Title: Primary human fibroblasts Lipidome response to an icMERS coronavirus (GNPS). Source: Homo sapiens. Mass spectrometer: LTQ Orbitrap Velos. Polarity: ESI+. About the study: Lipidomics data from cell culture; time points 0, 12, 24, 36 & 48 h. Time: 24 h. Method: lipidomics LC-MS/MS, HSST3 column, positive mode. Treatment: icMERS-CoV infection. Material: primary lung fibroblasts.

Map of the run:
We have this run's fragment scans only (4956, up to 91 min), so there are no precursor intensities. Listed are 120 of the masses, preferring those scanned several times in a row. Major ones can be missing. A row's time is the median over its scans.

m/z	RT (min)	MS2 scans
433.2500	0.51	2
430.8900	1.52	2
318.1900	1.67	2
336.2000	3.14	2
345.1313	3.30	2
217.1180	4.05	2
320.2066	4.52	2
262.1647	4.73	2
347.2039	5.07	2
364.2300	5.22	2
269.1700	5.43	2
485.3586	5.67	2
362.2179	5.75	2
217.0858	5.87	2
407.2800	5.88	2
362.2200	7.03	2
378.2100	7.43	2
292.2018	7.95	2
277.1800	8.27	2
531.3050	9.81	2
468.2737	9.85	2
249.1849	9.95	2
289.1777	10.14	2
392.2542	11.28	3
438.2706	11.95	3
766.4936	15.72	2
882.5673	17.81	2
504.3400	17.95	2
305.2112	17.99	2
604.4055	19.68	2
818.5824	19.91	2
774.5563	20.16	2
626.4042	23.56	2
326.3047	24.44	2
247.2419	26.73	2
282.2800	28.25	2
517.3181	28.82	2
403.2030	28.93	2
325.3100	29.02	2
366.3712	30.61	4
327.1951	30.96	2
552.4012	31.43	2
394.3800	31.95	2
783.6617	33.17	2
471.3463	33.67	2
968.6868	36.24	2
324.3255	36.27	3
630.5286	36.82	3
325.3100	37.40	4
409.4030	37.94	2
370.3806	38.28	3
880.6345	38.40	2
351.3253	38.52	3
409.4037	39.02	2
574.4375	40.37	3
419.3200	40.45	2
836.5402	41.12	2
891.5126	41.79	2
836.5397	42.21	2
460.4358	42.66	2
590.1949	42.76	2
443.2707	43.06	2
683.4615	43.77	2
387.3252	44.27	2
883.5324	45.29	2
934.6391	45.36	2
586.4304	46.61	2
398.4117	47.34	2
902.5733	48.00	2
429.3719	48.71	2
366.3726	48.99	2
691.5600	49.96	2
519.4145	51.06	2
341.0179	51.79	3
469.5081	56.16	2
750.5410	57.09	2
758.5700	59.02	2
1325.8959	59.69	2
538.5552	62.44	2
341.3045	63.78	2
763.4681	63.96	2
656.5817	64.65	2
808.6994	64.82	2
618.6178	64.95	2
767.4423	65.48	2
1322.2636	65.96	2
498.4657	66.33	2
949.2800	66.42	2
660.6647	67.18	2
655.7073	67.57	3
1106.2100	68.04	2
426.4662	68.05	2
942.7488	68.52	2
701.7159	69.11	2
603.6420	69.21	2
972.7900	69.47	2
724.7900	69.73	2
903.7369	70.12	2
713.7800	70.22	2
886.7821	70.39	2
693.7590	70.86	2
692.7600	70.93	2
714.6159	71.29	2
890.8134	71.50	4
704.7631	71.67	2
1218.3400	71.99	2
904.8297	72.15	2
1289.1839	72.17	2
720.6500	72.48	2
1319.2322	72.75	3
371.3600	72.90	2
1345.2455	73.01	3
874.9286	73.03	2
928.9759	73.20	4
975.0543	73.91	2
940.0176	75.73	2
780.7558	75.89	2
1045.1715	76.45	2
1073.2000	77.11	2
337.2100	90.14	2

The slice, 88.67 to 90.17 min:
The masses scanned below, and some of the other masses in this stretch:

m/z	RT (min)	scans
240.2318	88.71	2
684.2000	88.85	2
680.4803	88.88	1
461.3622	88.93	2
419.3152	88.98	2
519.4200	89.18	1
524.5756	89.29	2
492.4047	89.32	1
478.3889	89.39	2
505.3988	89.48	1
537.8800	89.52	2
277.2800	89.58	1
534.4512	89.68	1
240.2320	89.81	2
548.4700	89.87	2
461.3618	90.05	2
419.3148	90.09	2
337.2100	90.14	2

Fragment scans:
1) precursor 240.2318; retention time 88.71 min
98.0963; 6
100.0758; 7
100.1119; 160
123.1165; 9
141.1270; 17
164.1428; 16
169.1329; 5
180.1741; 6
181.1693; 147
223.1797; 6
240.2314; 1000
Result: Best ion formula, uncertain: C15H30NO+. Estimated probability 0.64.
Annotated peaks:
  240.2314 C15H30NO+ (precursor)
  141.1270 C9H17O+ loss of C6H13N
  123.1165 C9H15+
  100.1119 C6H14N+
  100.0758 C5H10NO+
  98.0963 C6H12N+

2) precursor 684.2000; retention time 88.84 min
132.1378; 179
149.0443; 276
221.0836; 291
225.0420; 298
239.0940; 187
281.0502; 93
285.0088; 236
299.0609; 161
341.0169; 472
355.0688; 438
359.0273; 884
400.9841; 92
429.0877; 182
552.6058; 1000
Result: Reads as siloxane background ion. Estimated probability 0.95.

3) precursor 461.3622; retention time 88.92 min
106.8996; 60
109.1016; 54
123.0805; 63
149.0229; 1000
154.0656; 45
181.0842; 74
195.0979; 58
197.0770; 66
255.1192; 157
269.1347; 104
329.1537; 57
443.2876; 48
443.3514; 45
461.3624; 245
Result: C29H49O4+; most likely C29H48O4 as [M+H]+. No structure assigned. Estimated probability 0.91. Class: Benzene and substituted derivatives. A better scan would help confirm this.
Structure candidates for C29H48O4 [M+H]+, most likely first:
  1-O-decyl 2-O-undecyl benzene-1,2-dicarboxylate, CCCCCCCCCCCOC(=O)c1ccccc1C(=O)OCCCCCCCCCC, p=22%
  CCCCCCCCCCCCCCOC(=O)c1ccccc1C(=O)OC(C(C)C)C(C)C, p=4%
  2-O-heptan-2-yl 1-O-tetradecyl benzene-1,2-dicarboxylate, CCCCCCCCCCCCCCOC(=O)c1ccccc1C(=O)OC(C)CCCCC, p=3%
  1-O-decyl 2-O-(9-methyldecyl) benzene-1,2-dicarboxylate, CCCCCCCCCCOC(=O)c1ccccc1C(=O)OCCCCCCCCC(C)C, p=3%
  something else, p=68%
Annotated peaks:
  461.3624 C29H49O4+ (precursor)
  443.3514 C29H47O3+ loss of H2O
  149.0229 C8H5O3+
  123.0805 C8H11O+
  109.1016 C8H13+

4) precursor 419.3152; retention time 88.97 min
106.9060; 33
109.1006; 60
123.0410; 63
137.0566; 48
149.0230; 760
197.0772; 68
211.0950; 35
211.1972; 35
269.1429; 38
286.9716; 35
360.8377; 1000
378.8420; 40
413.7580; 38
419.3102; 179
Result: Best ion formula, uncertain: C26H43O4+. A better scan would help confirm this.

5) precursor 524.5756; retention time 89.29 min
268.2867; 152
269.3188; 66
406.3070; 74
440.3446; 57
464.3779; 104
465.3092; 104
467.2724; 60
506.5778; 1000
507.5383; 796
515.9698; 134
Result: Best ion formula, uncertain: C35H74NO+. A better scan would help confirm this.

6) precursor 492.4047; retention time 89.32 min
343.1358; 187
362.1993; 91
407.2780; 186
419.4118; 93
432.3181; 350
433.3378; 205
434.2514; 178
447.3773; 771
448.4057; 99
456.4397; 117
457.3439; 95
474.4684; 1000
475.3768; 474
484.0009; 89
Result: Best ion formula, uncertain: C30H54NO4+. Some main peaks are unassigned, so the spectrum may be mixed.

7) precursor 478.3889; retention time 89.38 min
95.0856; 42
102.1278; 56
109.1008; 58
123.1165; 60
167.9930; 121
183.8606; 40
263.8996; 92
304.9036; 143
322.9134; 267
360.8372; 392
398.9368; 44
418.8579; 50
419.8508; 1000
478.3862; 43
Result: Small ions: 123.1165 C9H15+, 109.1008 C8H13+, 102.1278 C6H16N+.

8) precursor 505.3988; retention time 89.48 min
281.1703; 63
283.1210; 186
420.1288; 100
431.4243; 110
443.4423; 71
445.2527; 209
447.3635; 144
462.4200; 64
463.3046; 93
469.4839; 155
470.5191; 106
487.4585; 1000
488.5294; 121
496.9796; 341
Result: Best ion formula, uncertain: C30H53N2O4+. A better scan would help confirm this. Some main peaks are unassigned, so the spectrum may be mixed.

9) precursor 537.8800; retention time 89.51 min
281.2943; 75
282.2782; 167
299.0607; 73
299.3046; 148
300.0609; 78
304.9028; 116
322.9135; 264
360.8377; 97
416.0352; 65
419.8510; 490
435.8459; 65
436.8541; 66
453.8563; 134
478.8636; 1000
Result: Reads as inorganic or metal-containing ion. Estimated probability 0.80.

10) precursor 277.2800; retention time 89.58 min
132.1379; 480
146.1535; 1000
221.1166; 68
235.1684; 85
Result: No annotation.

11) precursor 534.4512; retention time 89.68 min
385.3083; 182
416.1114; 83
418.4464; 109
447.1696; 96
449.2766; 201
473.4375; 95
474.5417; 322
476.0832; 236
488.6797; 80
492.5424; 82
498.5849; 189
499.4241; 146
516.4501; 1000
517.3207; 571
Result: Best ion formula, uncertain: C33H60NO4+. A better scan would help confirm this.

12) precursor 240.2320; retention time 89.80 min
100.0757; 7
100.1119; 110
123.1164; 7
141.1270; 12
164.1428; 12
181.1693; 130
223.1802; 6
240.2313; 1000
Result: Best ion formula, uncertain: C15H30NO+.

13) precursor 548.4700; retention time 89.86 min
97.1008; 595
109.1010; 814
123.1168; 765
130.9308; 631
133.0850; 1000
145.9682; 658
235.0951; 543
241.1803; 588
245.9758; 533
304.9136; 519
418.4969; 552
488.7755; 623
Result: Best ion formula, uncertain: C34H62NO4+. A better scan would help confirm this. Estimated probability 0.71.
Annotated peaks:
  241.1803 C14H25O3+
  235.0951 C13H15O4+
  123.1168 C9H15+
  109.1010 C8H13+
  97.1008 C7H13+

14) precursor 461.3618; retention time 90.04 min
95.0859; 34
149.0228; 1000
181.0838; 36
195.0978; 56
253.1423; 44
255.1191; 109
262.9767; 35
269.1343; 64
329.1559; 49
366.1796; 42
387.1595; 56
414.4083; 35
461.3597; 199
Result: C29H49O4+; most likely C29H48O4 as [M+H]+. No structure assigned. Estimated probability 0.78. Class: Benzene and substituted derivatives. A better scan would help confirm this.
Structure candidates for C29H48O4 [M+H]+, most likely first:
  1-O-decyl 2-O-undecyl benzene-1,2-dicarboxylate, CCCCCCCCCCCOC(=O)c1ccccc1C(=O)OCCCCCCCCCC, p=11%
  2-henicosoxycarbonylbenzoic acid, CCCCCCCCCCCCCCCCCCCCCOC(=O)c1ccccc1C(=O)O, p=10%
  something else, p=79%
Annotated peaks:
  461.3597 C29H49O4+ (precursor)
  253.1423 C14H21O4+
  149.0228 C8H5O3+

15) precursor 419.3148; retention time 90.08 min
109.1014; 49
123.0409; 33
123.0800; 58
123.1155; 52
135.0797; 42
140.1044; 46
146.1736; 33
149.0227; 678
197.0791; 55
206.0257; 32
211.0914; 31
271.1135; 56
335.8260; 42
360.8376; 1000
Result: C26H43O4+; most likely C26H42O4 as [M+H]+. No structure assigned.

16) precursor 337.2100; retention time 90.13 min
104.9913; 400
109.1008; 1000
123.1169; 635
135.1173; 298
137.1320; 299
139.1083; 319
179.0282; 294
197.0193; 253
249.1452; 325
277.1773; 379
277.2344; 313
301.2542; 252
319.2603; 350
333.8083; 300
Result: Small ions: 137.1320 C10H17+, 135.1173 C10H15+, 123.1169 C9H15+, 109.1008 C8H13+.

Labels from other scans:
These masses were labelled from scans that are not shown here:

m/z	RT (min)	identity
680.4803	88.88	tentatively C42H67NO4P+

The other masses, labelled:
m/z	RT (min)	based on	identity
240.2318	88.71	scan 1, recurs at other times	tentatively C15H30NO+ (perhaps background, or a peak's tail)
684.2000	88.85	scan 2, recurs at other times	probably a siloxane background ion (perhaps background, or a peak's tail)
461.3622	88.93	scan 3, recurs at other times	probably C29H48O4 [M+H]+ (perhaps background, or a peak's tail)
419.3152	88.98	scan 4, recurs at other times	tentatively C26H43O4+ (perhaps background, or a peak's tail)
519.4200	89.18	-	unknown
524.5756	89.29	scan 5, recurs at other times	tentatively C35H74NO+ (perhaps background, or a peak's tail)
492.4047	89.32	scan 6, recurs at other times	tentatively C30H54NO4+ (the spectrum may be mixed) (perhaps background, or a peak's tail)
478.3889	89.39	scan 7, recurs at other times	unknown (perhaps background, or a peak's tail)
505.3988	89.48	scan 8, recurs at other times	tentatively C30H53N2O4+ (the spectrum may be mixed) (perhaps background, or a peak's tail)
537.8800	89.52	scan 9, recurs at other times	probably an inorganic or metal-containing ion (perhaps background, or a peak's tail)
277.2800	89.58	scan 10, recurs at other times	unknown (perhaps background, or a peak's tail)
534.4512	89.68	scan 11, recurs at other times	tentatively C33H60NO4+ (perhaps background, or a peak's tail)
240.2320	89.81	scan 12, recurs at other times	tentatively C15H30NO+ (perhaps background, or a peak's tail)
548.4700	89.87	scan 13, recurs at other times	tentatively C34H62NO4+ (perhaps background, or a peak's tail)
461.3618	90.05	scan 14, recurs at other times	probably C29H48O4 [M+H]+ (perhaps background, or a peak's tail)
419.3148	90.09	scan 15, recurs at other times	probably C26H42O4 [M+H]+ (perhaps background, or a peak's tail)
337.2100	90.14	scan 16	unknown